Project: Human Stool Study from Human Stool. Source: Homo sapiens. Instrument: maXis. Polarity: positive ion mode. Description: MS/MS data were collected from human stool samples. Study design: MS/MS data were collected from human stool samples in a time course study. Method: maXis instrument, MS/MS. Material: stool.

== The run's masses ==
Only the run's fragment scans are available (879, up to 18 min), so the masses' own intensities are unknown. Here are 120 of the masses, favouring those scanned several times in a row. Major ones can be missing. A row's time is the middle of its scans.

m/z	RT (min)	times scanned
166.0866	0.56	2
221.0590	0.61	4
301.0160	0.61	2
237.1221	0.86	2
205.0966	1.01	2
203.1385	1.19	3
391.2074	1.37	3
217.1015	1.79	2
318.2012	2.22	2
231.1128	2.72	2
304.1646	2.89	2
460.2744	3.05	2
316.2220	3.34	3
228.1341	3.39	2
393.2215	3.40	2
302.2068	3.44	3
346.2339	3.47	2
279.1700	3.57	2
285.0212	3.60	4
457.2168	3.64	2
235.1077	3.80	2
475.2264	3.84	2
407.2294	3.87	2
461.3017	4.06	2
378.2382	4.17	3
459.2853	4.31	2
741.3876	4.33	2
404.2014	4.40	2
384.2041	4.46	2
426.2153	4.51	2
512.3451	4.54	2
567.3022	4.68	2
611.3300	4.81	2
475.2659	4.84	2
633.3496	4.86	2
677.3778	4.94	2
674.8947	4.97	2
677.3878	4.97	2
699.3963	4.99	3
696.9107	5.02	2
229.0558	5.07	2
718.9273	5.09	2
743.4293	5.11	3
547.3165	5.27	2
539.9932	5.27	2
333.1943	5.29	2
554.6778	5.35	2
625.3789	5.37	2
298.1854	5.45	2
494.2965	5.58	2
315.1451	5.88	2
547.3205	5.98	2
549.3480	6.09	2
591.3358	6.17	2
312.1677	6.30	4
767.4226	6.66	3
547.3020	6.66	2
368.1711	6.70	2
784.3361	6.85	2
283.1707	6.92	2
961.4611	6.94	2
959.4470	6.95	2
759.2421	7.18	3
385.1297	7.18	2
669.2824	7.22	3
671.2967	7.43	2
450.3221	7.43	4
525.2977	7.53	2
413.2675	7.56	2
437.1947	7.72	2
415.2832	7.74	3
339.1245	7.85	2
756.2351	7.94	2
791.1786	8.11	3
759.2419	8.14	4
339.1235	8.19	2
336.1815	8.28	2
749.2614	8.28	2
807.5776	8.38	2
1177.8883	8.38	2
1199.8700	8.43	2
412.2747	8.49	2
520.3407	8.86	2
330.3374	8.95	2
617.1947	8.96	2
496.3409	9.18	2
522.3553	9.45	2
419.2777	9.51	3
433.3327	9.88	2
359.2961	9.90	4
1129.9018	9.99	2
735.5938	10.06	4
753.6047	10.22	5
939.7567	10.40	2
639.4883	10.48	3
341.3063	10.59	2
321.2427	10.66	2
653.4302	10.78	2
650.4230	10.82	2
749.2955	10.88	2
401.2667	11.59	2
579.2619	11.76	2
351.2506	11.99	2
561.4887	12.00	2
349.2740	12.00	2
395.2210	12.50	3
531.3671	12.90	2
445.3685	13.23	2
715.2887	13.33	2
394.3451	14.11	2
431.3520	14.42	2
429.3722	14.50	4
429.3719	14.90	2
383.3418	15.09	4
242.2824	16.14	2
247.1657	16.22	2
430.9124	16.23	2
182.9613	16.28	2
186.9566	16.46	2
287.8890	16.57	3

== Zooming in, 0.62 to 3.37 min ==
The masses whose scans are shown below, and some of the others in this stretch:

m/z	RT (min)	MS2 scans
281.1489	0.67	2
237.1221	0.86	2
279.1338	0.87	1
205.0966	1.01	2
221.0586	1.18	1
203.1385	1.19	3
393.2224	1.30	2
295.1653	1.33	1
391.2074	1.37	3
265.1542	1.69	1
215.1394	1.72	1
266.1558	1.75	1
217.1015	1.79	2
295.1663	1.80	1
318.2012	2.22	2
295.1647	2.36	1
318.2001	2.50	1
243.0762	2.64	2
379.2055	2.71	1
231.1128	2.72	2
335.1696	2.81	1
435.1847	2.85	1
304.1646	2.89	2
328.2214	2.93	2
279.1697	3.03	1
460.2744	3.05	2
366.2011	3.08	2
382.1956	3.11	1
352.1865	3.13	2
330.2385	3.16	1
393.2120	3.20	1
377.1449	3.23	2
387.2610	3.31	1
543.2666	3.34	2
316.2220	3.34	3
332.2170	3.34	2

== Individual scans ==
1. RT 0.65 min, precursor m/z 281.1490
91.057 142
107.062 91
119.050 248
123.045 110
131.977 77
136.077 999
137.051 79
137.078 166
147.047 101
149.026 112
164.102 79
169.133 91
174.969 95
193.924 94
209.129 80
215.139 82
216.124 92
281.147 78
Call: Likely formula C14H20N2O4 ([M+H]+, ion C14H21N2O4+). Estimated probability 0.77.
Possible structures for C14H20N2O4 [M+H]+ (probability):
- 2-(butylcarbamoylamino)-3-(4-hydroxyphenyl)propanoic acid, CCCCNC(=O)NC(Cc1ccc(O)cc1)C(=O)O (10%)
- other (90%)
Peak assignments:
- 107.062 C6H7N2+
- 119.050 C8H7O+
- 123.045 C7H7O2+
- 136.077 C8H10NO+
- 169.133 C9H17N2O+
- 209.129 C11H17N2O2+ (loss of C3H4O2)
- 215.139 C10H19N2O3+ (loss of C4H2O)
- 216.124 C10H18NO4+ (loss of C4H3N)

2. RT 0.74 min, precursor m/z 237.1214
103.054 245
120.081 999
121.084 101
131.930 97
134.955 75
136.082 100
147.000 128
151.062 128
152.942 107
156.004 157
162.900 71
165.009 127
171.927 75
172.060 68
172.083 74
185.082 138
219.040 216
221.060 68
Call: Fragments with one fitting formula: 103.054 C8H7+.

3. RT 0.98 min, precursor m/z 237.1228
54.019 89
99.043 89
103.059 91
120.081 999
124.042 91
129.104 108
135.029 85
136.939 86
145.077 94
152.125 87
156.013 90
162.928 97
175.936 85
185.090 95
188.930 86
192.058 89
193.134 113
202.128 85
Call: Likely formula C12H16N2O3 ([M+H]+, ion C12H17N2O3+). A better scan would help confirm this. Estimated probability 0.91.
Possible structures for C12H16N2O3 [M+H]+ (probability):
- Ala-phe, CC(N)C(=O)NC(Cc1ccccc1)C(=O)O (28%)
- beta-Ala-Phe, NCCC(=O)NC(Cc1ccccc1)C(=O)O (6%)
- other (66%)
Peak assignments:
- 120.081 C8H10N+
- 145.077 C9H9N2+ (loss of C3H8O3)
- 193.134 C11H17N2O+ (loss of CO2)

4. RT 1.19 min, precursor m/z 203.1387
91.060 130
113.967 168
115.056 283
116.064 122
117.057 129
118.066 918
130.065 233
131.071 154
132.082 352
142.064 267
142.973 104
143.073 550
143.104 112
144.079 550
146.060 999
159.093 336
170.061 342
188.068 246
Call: Ion formula C9H19N2O3+; adduct and structure open. Some main peaks are unassigned, so the spectrum may be mixed.

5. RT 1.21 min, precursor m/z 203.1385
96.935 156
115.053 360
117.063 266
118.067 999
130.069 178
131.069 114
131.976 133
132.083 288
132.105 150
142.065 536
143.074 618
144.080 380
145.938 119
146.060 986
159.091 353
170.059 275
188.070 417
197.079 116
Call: Tentatively Ala-Leu, CC(C)CC(NC(=O)C(C)N)C(=O)O or a related isomer (C9H18N2O3, [M+H]+). Some main peaks are unassigned, so the spectrum may be mixed.

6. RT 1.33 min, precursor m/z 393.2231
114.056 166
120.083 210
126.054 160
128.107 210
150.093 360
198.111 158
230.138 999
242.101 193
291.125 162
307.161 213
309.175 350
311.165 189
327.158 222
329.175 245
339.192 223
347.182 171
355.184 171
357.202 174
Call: Neutral losses: 2 H2O to 357.202, C2H6O to 347.182, 3 H2O to 339.192. Fragments with one fitting formula: 150.093 C9H12NO+, 114.056 C5H8NO2+.

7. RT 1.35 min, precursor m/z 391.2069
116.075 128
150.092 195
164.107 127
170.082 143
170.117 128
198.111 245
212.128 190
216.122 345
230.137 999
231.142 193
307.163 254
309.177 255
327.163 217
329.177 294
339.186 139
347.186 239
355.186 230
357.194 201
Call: Neutral losses: 2 H2O to 355.186.

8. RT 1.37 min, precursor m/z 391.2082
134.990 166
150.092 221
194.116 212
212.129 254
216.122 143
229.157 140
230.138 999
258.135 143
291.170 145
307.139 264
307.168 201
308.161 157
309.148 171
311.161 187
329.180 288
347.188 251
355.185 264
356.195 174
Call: Neutral losses: C6H10O5 to 229.157.

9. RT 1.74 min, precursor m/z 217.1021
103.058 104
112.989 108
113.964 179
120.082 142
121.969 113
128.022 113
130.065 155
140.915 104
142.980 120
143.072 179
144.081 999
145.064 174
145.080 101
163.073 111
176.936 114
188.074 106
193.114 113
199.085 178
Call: Unknown.

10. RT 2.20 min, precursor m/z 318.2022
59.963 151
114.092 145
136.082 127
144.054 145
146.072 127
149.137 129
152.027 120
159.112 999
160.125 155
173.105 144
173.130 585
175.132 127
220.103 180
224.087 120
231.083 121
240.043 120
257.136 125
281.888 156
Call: Best ion formula, uncertain: C14H28N3O5+. A better scan would help confirm this. Some main peaks are unassigned, so the spectrum may be mixed.

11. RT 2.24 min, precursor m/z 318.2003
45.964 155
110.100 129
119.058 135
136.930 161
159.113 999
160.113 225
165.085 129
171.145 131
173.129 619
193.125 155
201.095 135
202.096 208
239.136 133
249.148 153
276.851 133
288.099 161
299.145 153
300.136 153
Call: Fragments with one fitting formula: 160.113 C11H14N+.

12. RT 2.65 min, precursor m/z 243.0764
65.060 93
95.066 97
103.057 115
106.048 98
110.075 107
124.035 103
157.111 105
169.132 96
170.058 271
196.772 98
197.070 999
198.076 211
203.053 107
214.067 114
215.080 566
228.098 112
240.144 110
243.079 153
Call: Ion formula C13H11N2O3+; adduct and structure open.

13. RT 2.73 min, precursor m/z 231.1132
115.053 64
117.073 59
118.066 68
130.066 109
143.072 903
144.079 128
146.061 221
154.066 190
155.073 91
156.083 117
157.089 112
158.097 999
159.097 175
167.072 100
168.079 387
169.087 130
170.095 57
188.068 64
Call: Ion formula C13H15N2O2+; adduct and structure open. A better scan would help confirm this.

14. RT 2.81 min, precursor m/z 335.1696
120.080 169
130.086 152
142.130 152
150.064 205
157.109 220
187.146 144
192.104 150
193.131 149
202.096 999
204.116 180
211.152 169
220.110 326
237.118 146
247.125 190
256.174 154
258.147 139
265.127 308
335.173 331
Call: Fragments with one fitting formula: 157.109 C6H13N4O+.

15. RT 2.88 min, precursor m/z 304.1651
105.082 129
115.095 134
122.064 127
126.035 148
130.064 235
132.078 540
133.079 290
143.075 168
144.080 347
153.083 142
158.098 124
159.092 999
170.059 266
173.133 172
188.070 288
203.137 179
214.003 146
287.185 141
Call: Ion formula C16H22N3O3+; adduct and structure open. A better scan would help confirm this.

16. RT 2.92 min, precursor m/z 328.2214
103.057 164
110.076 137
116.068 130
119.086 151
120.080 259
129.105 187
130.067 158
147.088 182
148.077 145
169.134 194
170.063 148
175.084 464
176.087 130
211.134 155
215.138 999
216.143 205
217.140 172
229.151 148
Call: Fragments with one fitting formula: 119.086 C9H11+.

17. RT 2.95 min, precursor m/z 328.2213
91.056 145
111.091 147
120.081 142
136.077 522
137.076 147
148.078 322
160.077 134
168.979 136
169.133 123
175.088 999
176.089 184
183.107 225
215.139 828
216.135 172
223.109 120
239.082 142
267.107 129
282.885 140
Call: Fragments with one fitting formula: 120.081 C8H10N+.

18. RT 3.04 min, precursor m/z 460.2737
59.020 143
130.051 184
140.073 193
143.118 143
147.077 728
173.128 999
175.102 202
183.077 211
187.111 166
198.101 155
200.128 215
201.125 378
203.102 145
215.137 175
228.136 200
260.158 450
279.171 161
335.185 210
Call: Fragments with one fitting formula: 147.077 C5H11N2O3+, 130.051 C5H8NO3+.

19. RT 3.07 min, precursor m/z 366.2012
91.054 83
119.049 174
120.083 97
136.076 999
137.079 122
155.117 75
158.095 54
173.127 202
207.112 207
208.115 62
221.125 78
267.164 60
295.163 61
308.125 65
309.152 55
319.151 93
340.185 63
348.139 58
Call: Best ion formula, uncertain: C18H28N3O5+. A better scan would help confirm this. Estimated probability 0.76.
Peak assignments:
- 91.054 C7H7+
- 119.049 C8H7O+
- 136.076 C8H10NO+
- 308.125 C14H18N3O5+ (loss of C4H10)

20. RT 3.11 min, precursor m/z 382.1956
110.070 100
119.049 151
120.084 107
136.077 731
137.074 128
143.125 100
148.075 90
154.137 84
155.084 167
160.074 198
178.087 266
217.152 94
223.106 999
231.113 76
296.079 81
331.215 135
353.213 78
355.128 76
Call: Likely formula C18H27N3O6 ([M+H]+, ion C18H28N3O6+). A better scan would help confirm this. Estimated probability 0.74.
Possible structures for C18H27N3O6 [M+H]+ (probability):
- Ser-Tyr-Leu, CC(C)CC(NC(=O)C(Cc1ccc(O)cc1)NC(=O)C(N)CO)C(=O)O (6%)
- Ser-Tyr-Ile, CCC(C)C(NC(=O)C(Cc1ccc(O)cc1)NC(=O)C(N)CO)C(=O)O (5%)
- other (89%)
Peak assignments:
- 119.049 C6H5N3+•
- 136.077 C8H10NO+
- 178.087 C10H12NO2+
- 231.113 C13H15N2O2+

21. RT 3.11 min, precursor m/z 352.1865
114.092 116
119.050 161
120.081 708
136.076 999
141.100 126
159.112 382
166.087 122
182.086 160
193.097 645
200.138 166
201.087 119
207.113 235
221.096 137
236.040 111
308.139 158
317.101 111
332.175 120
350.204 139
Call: Best ion formula, uncertain: C17H26N3O5+. Estimated probability 0.56.
Possible structures for C17H25N3O5 [M+H]+ (probability):
- Gly-Tyr-Leu, CC(C)CC(NC(=O)C(Cc1ccc(O)cc1)NC(=O)CN)C(=O)O (14%)
- Gly-Tyr-Ile, CCC(C)C(NC(=O)C(Cc1ccc(O)cc1)NC(=O)CN)C(=O)O (9%)
- Tyr-Ala-Val, CC(NC(=O)C(N)Cc1ccc(O)cc1)C(=O)NC(C(=O)O)C(C)C (6%)
- Tyr-Gly-Leu, CC(C)CC(NC(=O)CNC(=O)C(N)Cc1ccc(O)cc1)C(=O)O (5%)
- Tyr-Leu-Gly, CC(C)CC(NC(=O)C(N)Cc1ccc(O)cc1)C(=O)NCC(=O)O (4%)
- other (62%)
Peak assignments:
- 114.092 C6H12NO+
- 119.050 C8H7O+
- 120.081 C8H10N+
- 136.076 C8H10NO+
- 166.087 C9H12NO2+
- 193.097 C10H13N2O2+
- 201.087 C8H13N2O4+
- 207.113 C11H15N2O2+
- 308.139 C15H20N2O5+•

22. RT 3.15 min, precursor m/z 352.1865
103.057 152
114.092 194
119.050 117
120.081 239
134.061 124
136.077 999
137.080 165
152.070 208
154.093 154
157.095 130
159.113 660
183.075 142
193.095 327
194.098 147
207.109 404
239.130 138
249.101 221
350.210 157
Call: Likely formula C17H25N3O5 ([M+H]+, ion C17H26N3O5+). A better scan would help confirm this. Estimated probability 0.87.
Peak assignments:
- 114.092 C6H12NO+
- 119.050 C8H7O+
- 120.081 C8H10N+
- 134.061 C8H8NO+
- 136.077 C8H10NO+
- 159.113 C7H15N2O2+
- 239.130 C13H19O4+
- 249.101 C13H15NO4+•

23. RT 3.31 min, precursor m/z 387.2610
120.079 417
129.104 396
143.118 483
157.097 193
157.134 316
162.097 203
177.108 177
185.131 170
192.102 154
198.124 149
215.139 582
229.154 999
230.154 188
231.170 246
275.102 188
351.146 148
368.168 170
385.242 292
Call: Best ion formula, uncertain: C18H35N4O5+. This spectrum alone may not be enough to confirm it.

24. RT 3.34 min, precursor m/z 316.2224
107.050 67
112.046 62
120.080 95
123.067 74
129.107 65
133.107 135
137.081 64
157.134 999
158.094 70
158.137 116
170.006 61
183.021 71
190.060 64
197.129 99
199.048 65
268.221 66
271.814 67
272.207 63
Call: Best ion formula, uncertain: C15H30N3O4+. A better scan would help confirm this. Estimated probability 0.70.
Possible structures for C15H29N3O4 [M+H]+ (probability):
- Ala-Leu-Leu, CC(C)CC(NC(=O)C(CC(C)C)NC(=O)C(C)N)C(=O)O (12%)
- Ala-Leu-Ile, CCC(C)C(NC(=O)C(CC(C)C)NC(=O)C(C)N)C(=O)O (6%)
- Ala-Ile-Ile, CCC(C)C(NC(=O)C(NC(=O)C(C)N)C(C)CC)C(=O)O (6%)
- Ala-Ile-Leu, CCC(C)C(NC(=O)C(C)N)C(=O)NC(CC(C)C)C(=O)O (4%)
- other (72%)
Peak assignments:
- 107.050 C7H7O+
- 123.067 C4H11O4+
- 137.081 C5H13O4+
- 157.134 C8H17N2O+
- 158.094 C6H12N3O2+
- 197.129 C10H17N2O2+

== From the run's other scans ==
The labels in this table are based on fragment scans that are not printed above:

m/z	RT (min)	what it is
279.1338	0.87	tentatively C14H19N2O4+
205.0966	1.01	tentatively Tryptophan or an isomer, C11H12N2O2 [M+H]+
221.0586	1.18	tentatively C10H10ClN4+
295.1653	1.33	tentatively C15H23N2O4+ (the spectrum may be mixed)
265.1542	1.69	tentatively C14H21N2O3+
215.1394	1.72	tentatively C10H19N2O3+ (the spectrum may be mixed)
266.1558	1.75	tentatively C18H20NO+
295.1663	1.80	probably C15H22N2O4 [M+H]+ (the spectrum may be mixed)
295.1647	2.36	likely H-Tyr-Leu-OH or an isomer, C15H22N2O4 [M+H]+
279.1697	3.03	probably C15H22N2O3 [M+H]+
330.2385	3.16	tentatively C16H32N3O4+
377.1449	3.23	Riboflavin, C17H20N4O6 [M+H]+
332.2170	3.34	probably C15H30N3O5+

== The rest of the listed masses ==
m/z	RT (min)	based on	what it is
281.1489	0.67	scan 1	probably C14H20N2O4 [M+H]+
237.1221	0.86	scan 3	probably C12H16N2O3 [M+H]+
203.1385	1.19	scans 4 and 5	tentatively Ala-Leu or an isomer, C9H18N2O3 [M+H]+ (the spectrum may be mixed)
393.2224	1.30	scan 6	no label
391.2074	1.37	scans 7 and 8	no label
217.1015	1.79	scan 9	no label
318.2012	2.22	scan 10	tentatively C14H28N3O5+ (the spectrum may be mixed)
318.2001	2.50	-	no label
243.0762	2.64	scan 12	probably C13H11N2O3+
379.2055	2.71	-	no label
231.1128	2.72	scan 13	probably C13H15N2O2+
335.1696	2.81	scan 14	no label
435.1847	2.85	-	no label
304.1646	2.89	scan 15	probably C16H22N3O3+
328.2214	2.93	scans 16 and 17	no label
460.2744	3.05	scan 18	no label
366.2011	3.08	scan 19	tentatively C18H28N3O5+
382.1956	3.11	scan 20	probably C18H27N3O6 [M+H]+
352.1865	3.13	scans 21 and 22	probably C17H25N3O5 [M+H]+
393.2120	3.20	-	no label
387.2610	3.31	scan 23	tentatively C18H35N4O5+
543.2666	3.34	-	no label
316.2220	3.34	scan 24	tentatively C15H30N3O4+